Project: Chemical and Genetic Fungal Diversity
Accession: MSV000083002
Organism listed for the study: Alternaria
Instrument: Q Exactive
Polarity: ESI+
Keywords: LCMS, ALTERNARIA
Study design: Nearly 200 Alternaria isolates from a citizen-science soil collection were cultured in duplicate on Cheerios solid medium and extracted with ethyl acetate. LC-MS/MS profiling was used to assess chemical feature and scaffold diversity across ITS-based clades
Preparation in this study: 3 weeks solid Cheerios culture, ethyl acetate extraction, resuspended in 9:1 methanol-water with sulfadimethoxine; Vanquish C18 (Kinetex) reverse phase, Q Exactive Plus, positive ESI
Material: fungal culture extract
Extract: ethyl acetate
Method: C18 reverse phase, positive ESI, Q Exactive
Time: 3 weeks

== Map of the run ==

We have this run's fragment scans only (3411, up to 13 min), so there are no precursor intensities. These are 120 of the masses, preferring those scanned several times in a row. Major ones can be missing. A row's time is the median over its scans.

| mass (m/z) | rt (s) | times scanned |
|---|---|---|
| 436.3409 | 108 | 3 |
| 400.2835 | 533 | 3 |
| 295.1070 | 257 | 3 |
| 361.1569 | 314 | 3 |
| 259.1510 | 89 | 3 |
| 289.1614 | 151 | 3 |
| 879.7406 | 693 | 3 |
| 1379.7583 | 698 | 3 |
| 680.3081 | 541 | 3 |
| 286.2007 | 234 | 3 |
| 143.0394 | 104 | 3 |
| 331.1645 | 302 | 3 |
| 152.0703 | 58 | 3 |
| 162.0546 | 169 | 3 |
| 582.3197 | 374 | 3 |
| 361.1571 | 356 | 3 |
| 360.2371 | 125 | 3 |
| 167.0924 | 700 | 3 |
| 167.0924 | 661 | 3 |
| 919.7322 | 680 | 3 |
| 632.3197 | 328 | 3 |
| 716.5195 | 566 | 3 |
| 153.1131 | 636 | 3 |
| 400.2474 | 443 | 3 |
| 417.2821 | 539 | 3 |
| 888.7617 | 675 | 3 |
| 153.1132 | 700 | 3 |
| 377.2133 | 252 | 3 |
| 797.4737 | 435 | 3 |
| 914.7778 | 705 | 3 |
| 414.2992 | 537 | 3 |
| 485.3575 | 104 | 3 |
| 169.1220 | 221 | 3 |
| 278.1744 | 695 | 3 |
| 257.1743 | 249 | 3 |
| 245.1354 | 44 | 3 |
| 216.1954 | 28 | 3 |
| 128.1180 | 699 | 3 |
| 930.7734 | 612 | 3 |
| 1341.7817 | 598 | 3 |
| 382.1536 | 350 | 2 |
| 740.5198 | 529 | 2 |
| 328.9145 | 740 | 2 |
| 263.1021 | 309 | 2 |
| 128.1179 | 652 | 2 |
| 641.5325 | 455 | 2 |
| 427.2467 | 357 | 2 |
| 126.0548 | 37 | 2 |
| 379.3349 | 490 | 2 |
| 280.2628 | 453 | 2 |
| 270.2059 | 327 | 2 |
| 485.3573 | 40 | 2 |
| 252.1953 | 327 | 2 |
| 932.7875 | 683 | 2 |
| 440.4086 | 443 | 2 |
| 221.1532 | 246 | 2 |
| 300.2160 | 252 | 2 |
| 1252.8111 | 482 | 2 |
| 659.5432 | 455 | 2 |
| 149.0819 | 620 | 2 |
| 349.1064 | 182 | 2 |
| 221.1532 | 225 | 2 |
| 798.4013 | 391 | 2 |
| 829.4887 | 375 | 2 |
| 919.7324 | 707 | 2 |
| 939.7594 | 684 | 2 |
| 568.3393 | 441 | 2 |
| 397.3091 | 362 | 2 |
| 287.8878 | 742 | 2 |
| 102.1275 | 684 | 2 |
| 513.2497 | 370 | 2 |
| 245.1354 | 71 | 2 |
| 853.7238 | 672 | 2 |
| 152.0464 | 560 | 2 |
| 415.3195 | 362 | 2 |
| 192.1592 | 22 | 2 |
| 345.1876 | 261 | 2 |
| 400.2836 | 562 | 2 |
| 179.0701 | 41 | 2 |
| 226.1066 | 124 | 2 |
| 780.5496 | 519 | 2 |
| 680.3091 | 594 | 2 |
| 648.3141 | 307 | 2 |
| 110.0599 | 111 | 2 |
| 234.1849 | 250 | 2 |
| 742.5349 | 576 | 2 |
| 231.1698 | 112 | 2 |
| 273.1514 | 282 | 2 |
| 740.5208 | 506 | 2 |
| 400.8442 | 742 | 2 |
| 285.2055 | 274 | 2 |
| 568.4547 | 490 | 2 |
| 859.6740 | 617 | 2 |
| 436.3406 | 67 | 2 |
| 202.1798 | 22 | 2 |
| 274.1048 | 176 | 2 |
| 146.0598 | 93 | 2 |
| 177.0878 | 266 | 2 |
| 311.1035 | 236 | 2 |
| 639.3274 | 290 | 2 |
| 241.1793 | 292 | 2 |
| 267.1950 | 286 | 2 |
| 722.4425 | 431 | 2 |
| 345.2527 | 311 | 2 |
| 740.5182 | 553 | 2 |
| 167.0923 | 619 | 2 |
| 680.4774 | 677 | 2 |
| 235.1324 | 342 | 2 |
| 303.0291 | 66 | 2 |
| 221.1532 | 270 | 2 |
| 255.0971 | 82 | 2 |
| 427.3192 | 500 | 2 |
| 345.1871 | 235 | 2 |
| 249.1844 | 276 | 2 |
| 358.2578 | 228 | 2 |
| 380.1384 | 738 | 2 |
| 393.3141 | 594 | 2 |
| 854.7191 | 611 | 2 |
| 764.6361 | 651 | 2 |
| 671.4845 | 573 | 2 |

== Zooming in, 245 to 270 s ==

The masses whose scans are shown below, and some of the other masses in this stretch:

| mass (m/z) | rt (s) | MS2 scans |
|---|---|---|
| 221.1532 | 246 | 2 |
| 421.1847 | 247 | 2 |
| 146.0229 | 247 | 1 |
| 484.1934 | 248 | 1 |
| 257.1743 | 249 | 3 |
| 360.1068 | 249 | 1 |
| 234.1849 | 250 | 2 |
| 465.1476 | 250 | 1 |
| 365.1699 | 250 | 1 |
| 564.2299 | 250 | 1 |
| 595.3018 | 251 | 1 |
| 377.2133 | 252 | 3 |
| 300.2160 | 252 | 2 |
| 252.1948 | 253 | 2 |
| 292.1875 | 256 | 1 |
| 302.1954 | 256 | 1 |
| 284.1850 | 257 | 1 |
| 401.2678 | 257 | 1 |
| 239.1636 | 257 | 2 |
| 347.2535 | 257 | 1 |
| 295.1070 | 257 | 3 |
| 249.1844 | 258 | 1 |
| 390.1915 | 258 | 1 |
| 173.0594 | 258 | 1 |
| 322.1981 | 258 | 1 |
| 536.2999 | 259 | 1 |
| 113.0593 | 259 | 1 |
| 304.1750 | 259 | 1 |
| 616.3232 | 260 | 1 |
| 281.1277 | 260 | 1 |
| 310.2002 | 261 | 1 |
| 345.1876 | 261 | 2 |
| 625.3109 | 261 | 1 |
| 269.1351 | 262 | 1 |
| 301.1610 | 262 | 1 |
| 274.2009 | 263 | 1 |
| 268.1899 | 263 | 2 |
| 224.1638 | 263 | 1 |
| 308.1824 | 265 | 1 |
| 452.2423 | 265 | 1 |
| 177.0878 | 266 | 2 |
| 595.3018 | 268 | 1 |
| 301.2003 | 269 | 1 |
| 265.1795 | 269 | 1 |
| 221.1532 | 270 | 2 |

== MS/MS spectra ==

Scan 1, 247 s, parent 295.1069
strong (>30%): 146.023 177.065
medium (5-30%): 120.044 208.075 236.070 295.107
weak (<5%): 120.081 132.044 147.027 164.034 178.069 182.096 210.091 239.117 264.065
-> Neutral formula C17H14N2O3 ([M+H]+); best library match cyclopenin, SMILES CN1C(=O)c2ccccc2NC(=O)C12OC2c1ccccc1. Compound class: Benzodiazepines.
Fragment ions: 120.044 C7H6NO+; 120.081 C8H10N+ phenylalanine immonium; 132.044 C8H6NO+; 177.065 C9H9N2O2+; 182.096 C13H12N+; 208.075 C14H10NO+ (C3H5NO2 lost); 210.091 C14H12NO+ (C3H3NO2 lost); 236.070 C15H10NO2+ (C2H5NO lost); 264.065 C16H10NO3+ (CH5N lost); 295.107 C17H15N2O3+ precursor

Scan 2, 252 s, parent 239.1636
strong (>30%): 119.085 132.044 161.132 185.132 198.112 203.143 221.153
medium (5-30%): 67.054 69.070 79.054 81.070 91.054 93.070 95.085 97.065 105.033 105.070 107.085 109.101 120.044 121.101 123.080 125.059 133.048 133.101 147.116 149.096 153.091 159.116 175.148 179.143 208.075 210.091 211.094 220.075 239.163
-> Ion formula C14H23O3+; adduct and structure open. (p = 1.00).
Fragment ions: 67.054 C5H7+; 69.070 C5H9+; 79.054 C6H7+; 81.070 C6H9+; 91.054 C7H7+; 93.070 C7H9+; 95.085 C7H11+; 97.065 C6H9O+; 105.033 C7H5O+; 105.070 C8H9+; 107.085 C8H11+; 109.101 C8H13+; 119.085 C9H11+; 121.101 C9H13+; 123.080 C8H11O+; 125.059 C7H9O2+; 133.101 C10H13+; 147.116 C11H15+ (C3H8O3 lost); 149.096 C10H13O+ (C4H10O2 lost); 153.091 C9H13O2+ (C5H10O lost); 159.116 C12H15+; 161.132 C12H17+ (C2H6O3 lost); 175.148 C13H19+ (CH2O2 + H2O lost); 179.143 C12H19O+ (C2H4O2 lost); 185.132 C14H17+ (3 H2O lost); 203.143 C14H19O+ (2 H2O lost); 221.153 C14H21O2+ (H2O lost); 239.163 C14H23O3+ precursor

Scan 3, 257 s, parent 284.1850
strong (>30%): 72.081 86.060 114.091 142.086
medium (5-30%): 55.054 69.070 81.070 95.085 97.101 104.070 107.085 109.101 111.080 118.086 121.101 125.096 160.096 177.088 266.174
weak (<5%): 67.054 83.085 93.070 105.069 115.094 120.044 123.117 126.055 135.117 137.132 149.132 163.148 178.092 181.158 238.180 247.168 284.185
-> Ion formula C15H26NO4+; adduct and structure open. (p = 1.00).
Fragment ions: 55.054 C4H7+; 69.070 C5H9+; 72.081 C4H10N+; 81.070 C6H9+; 86.060 C4H8NO+; 95.085 C7H11+; 97.101 C7H13+; 104.070 C4H10NO2+; 107.085 C8H11+; 109.101 C8H13+; 111.080 C7H11O+; 114.091 C6H12NO+; 118.086 C5H12NO2+; 121.101 C9H13+; 125.096 C8H13O+; 137.132 C10H17+; 142.086 C7H12NO2+; 160.096 C7H14NO3+; 181.158 C12H21O+; 266.174 C15H24NO3+ (H2O lost); 284.185 C15H26NO4+ precursor

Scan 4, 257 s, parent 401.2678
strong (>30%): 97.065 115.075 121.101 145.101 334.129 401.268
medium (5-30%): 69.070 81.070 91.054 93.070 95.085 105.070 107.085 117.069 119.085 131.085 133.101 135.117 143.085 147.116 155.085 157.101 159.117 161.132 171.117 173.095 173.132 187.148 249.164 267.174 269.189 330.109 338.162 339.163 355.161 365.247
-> Likely formula C25H36O4 ([M+H]+, ion C25H37O4+). (p = 0.74).
Fragment ions: 69.070 C5H9+; 81.070 C6H9+; 91.054 C7H7+; 93.070 C7H9+; 95.085 C7H11+; 97.065 C6H9O+; 105.070 C8H9+; 107.085 C8H11+; 115.075 C6H11O2+; 117.069 C9H9+; 119.085 C9H11+; 121.101 C9H13+; 131.085 C10H11+; 133.101 C10H13+; 135.117 C10H15+; 143.085 C11H11+; 145.101 C11H13+; 147.116 C11H15+; 155.085 C12H11+; 157.101 C12H13+; 159.117 C12H15+; 161.132 C12H17+; 171.117 C13H15+; 173.095 C12H13O+; 173.132 C13H17+; 187.148 C14H19+; 267.174 C19H23O+; 269.189 C19H25O+; 365.247 C25H33O2+ (2 H2O lost); 401.268 C25H37O4+ precursor
Chance of each structure for C25H36O4 [M+H]+: Neocyclocitrinol C, CC(=CC(O)C(C)O)C1CCC2C3=CC(=O)C4CC(=CCC(O)C4)C3CCC12C: 11%; Cyclocitrinol, CC(O)C=CC(C)(O)C1CCC2C3=CC(=O)C4CC(=CCC(O)C4)C3CCC21C: 11%; Isocyclocitrinol B, CC=CC(O)C(C)(O)C1CCC2C3=CC(=O)C4CC(=CCC(O)C4)C3CCC21C: 7%; something else: 71%

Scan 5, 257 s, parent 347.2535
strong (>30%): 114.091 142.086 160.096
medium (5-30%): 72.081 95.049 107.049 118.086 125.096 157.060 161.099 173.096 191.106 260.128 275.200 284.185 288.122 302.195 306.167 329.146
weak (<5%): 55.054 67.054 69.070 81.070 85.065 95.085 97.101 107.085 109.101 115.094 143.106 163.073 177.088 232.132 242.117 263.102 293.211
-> Likely formula C17H31NO5 ([M+NH4]+, ion C17H35N2O5+). (p = 0.76).
Fragment ions: 72.081 C4H10N+; 95.049 C6H7O+; 95.085 C7H11+; 107.049 C7H7O+; 114.091 C6H12NO+; 118.086 C5H12NO2+; 125.096 C8H13O+; 142.086 C7H12NO2+; 157.060 C6H9N2O3+; 160.096 C7H14NO3+; 173.096 C12H13O+; 284.185 C15H26NO4+; 302.195 C15H28NO5+ (C2H7N lost)

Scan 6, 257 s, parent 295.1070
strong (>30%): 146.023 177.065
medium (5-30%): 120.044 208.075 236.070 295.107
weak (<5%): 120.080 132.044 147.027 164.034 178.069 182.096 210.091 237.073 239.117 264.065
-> cyclopenin, C17H14N2O3, [M+H]+, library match (level 2). SMILES CN1C(=O)c2ccccc2NC(=O)C12OC2c1ccccc1. Belongs to Benzodiazepines.
Fragment ions: 120.044 C7H6NO+; 120.080 C8H10N+ phenylalanine immonium; 132.044 C8H6NO+; 177.065 C9H9N2O2+; 182.096 C13H12N+; 208.075 C14H10NO+ (C3H5NO2 lost); 210.091 C14H12NO+ (C3H3NO2 lost); 236.070 C15H10NO2+ (C2H5NO lost); 264.065 C16H10NO3+ (CH5N lost); 295.107 C17H15N2O3+ precursor

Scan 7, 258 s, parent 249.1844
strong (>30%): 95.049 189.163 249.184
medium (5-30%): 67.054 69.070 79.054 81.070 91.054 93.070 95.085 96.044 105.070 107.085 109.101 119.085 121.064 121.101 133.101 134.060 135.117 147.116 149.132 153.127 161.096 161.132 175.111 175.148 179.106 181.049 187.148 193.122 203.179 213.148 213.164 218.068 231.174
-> Likely formula C16H24O2 ([M+H]+, ion C16H25O2+). (p = 0.79).
Fragment ions: 67.054 C5H7+; 69.070 C5H9+; 79.054 C6H7+; 81.070 C6H9+; 91.054 C7H7+; 93.070 C7H9+; 95.049 C6H7O+; 95.085 C7H11+; 105.070 C8H9+; 107.085 C8H11+; 109.101 C8H13+; 119.085 C9H11+; 121.064 C8H9O+; 121.101 C9H13+; 133.101 C10H13+; 135.117 C10H15+; 147.116 C11H15+; 149.132 C11H17+; 153.127 C10H17O+ (C6H8O lost); 161.096 C11H13O+ (C5H12O lost); 161.132 C12H17+ (C4H8O2 lost); 175.111 C12H15O+ (C4H10O lost); 175.148 C13H19+ (C3H6O2 lost); 179.106 C11H15O2+ (C5H10 lost); 187.148 C14H19+ (C2H6O2 lost); 189.163 C14H21+ (C2H4O2 lost); 193.122 C12H17O2+ (C4H8 lost); 203.179 C15H23+ (CH2O2 lost); 213.164 C16H21+ (2 H2O lost); 231.174 C16H23O+ (H2O lost); 249.184 C16H25O2+ precursor

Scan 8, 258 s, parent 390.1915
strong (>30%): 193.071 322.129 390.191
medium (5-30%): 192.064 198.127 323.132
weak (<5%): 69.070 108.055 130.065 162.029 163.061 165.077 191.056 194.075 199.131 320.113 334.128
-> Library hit: Roquefortine C; C22H23N5O2; [M+H]+; C=CC(C)(C)C12CC3C(O)=NC(=Cc4cnc[nH]4)C(=O)N3C1Nc1ccccc12.
Fragment ions: 69.070 C5H9+ (piece *C(C)(C)C=C); 108.055 C5H6N3+; 130.065 C9H8N+; 162.029 C7H4N3O2+; 163.061 C7H7N4O+; 165.077 C7H9N4O+; 191.056 C8H7N4O2+; 193.071 C8H9N4O2+; 198.127 C14H16N+; 320.113 C17H14N5O2+ (piece *C12CC3C(O)=NC(=Cc4cnc[nH]4)C(=O)N3C1Nc1ccccc12); 322.129 C17H16N5O2+ (piece *C12CC3C(O)=NC(=Cc4cnc[nH]4)C(=O)N3C1Nc1ccccc12); 334.128 C18H16N5O2+ (C4H8 lost); 390.191 C22H24N5O2+ precursor

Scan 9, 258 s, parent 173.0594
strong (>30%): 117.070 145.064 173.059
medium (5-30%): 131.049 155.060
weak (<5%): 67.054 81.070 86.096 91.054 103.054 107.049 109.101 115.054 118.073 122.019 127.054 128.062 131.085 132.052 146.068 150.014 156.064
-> Ion formula C11H9O2+; adduct and structure open. (p = 1.00).
Fragment ions: 103.054 C8H7+ (C3H2O2 lost); 115.054 C9H7+ (C2H2O2 lost); 117.070 C9H9+ (C2O2 lost); 131.049 C9H7O+ (C2H2O lost); 145.064 C10H9O+ (CO lost); 173.059 C11H9O2+ precursor

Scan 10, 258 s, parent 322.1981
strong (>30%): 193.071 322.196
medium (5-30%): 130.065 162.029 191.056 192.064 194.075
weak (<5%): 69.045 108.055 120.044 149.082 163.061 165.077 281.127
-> Ion formula C16H29NNaO4+; adduct and structure open. This ion alone may not settle the call. (p = 0.97).
Fragment ions: 130.065 C9H8N+; 192.064 C8H11NNaO3+; 322.196 C16H29NNaO4+ precursor

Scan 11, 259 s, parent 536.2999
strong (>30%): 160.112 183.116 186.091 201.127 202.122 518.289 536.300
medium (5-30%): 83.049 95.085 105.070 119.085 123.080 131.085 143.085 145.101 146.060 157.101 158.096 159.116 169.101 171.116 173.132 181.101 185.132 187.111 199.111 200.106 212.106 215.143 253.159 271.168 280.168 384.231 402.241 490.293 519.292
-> Ranked ion formulas (unconfirmed): C32H42NO6+ 0.85. Assuming C32H42NO6+: assigned ions: 518.289 C32H40NO5+, 490.293 C31H40NO4+, 402.241 C27H32NO2+, 384.231 C27H30NO+, 280.168 C19H22NO+, 271.168 C18H23O2+, 253.159 C18H21O+, 215.143 C15H19O+, 212.106 C14H14NO+, 202.122 C13H16NO+, 201.127 C14H17O+, 200.106 C13H14NO+, 199.111 C14H15O+, 187.111 C13H15O+, 186.091 C12H12NO+, 185.132 C14H17+, 183.116 C14H15+, 181.101 C14H13+, 173.132 C13H17+, 171.116 C13H15+, 169.101 C13H13+, 160.112 C11H14N+, 159.116 C12H15+, 158.096 C11H12N+, 157.101 C12H13+, 146.060 C9H8NO+, 145.101 C11H13+, 143.085 C11H11+, 131.085 C10H11+, 123.080 C8H11O+, 119.085 C9H11+, 105.070 C8H9+, 95.085 C7H11+, 83.049 C5H7O+. Losses from the precursor: H2O to 518.289, CH2O2 to 490.293.

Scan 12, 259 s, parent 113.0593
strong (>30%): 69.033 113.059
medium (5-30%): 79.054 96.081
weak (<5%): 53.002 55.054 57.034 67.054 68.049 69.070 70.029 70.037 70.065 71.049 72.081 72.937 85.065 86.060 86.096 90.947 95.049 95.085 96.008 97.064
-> Ion formula C6H9O2+; adduct and structure open. (p = 1.00).
Fragment ions: 67.054 C5H7+ (CH2O2 lost); 69.033 C4H5O+ (C2H4O lost); 69.070 C5H9+ (CO2 lost); 95.049 C6H7O+ (H2O lost); 113.059 C6H9O2+ precursor
Chance of each structure for C6H10O3 [M+H-H2O]+: (Hydroxyethyl)methacrylate, C=C(C)C(=O)OCCO: 39%; something else: 61%

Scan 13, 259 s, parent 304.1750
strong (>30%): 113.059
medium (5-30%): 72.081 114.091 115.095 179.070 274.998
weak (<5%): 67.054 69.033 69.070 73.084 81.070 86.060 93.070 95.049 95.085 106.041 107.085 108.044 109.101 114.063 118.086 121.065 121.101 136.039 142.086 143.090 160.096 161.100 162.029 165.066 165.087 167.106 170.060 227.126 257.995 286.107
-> Best ion formula, uncertain: C14H26NO6+. (p = 0.86).
Fragment ions: 72.081 C4H10N+; 113.059 C6H9O2+; 114.091 C6H12NO+; 118.086 C5H12NO2+; 136.039 C7H6NO2+; 160.096 C7H14NO3+

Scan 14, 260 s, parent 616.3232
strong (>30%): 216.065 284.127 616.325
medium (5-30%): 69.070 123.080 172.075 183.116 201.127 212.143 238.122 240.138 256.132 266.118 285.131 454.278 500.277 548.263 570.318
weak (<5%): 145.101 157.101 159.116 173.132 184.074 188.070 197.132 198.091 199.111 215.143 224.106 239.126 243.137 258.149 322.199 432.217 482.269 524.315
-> Ranked ion formulas (unconfirmed): C35H47NNaO7+ 0.12. Small ions: 123.080 C8H11O+, 69.070 C5H9+.

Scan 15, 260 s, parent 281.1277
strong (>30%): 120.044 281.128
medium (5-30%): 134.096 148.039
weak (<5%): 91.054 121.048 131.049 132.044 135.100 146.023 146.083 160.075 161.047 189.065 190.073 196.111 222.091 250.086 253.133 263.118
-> Neutral formula C17H16N2O2 ([M+H]+); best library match cyclopeptine, SMILES CN1C(=O)c2ccccc2NC(=O)C1Cc1ccccc1.
Fragment ions: 91.054 C7H7+ benzyl/tropylium; 120.044 C7H6NO+; 131.049 C9H7O+; 132.044 C8H6NO+; 134.096 C9H12N+; 148.039 C8H6NO2+; 160.075 C10H10NO+; 189.065 C10H9N2O2+ (piece *C1C(=O)Nc2ccccc2C(=O)N1C); 196.111 C14H14N+ (C3H3NO2 lost); 222.091 C15H12NO+ (C2H5NO lost); 250.086 C16H12NO2+ (CH5N lost); 253.133 C16H17N2O+ (CO lost); 263.118 C17H15N2O+ (H2O lost); 281.128 C17H17N2O2+ precursor

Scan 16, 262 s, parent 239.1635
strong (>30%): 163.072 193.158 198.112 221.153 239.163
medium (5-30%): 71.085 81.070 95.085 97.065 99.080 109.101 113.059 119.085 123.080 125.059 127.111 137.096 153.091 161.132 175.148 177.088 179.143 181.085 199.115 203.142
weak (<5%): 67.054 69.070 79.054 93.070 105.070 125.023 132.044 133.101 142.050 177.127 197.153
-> Best ion formula, uncertain: C14H23O3+. Much of the strong signal is not assigned to this ion.

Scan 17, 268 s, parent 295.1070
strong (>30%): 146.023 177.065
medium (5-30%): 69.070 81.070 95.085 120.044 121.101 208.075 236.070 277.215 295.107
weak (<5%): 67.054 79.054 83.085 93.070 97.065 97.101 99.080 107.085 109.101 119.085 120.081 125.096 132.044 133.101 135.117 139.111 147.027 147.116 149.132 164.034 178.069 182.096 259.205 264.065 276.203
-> Tentative: cyclopenin (C17H14N2O3, [M+H]+), CN1C(=O)c2ccccc2NC(=O)C12OC2c1ccccc1, or a close isomer.
Fragment ions: 120.044 C7H6NO+; 120.081 C8H10N+; 132.044 C8H6NO+; 177.065 C9H9N2O2+; 182.096 C13H12N+; 208.075 C14H10NO+ (C3H5NO2 lost); 236.070 C15H10NO2+ (C2H5NO lost); 264.065 C16H10NO3+ (CH5N lost); 295.107 C17H15N2O3+ precursor

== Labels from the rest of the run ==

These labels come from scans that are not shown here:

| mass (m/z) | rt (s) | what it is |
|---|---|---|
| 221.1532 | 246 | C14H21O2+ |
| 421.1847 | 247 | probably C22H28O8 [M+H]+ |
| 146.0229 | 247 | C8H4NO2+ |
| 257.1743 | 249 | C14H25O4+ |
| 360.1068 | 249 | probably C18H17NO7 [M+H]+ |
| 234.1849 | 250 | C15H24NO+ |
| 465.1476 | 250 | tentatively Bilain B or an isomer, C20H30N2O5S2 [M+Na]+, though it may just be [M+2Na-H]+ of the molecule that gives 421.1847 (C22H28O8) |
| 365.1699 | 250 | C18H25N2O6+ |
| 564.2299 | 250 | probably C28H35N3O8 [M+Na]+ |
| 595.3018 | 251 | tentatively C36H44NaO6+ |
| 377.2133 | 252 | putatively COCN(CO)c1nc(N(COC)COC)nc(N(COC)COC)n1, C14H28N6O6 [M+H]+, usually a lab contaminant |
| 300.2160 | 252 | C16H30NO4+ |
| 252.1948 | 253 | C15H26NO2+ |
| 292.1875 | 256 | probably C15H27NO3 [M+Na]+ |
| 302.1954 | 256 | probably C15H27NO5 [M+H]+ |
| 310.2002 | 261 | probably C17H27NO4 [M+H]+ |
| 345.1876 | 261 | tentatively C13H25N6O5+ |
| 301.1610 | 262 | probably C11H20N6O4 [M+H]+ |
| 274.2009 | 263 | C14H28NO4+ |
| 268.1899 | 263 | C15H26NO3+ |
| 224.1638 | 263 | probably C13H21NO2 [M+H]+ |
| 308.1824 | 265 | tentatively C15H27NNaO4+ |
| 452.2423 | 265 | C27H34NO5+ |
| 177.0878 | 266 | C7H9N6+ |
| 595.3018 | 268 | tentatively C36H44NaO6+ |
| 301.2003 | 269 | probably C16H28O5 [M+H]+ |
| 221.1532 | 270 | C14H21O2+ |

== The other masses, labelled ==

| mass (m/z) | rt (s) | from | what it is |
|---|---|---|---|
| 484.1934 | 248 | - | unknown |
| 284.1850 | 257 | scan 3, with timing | probably [M+H-H2O]+ of the molecule that gives 302.1954 (C15H27NO5) |
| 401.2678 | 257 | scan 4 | probably C25H36O4 [M+H]+ |
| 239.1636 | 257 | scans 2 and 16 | C14H23O3+ |
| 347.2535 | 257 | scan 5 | probably C17H31NO5 [M+NH4]+ |
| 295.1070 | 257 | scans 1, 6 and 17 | putatively cyclopenin, C17H14N2O3 [M+H]+ |
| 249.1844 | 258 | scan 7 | probably C16H24O2 [M+H]+ |
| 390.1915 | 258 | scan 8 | putatively Roquefortine C, C22H23N5O2 [M+H]+ |
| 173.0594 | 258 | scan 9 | C11H9O2+ |
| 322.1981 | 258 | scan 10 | probably C16H29NNaO4+ |
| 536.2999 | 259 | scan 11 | unknown |
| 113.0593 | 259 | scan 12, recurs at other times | C6H9O2+ (perhaps background, or a peak's tail) |
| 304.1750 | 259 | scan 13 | tentatively C14H26NO6+ |
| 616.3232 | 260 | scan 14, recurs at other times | unknown (perhaps background, or a peak's tail) |
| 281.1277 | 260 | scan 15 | putatively cyclopeptine, C17H16N2O2 [M+H]+ |
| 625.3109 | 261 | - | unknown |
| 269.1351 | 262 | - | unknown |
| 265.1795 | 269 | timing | probably [M+H-2H2O]+ of the molecule that gives 301.2003 (C16H28O5) |

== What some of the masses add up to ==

- At 256 s, 2 masses probably come from one molecule, C15H27NO5: 302.1954 [M+H]+ and 284.1850 [M+H-H2O]+.
- At 269 s, 2 masses probably come from one molecule, C16H28O5: 301.2003 [M+H]+ and 265.1795 [M+H-2H2O]+.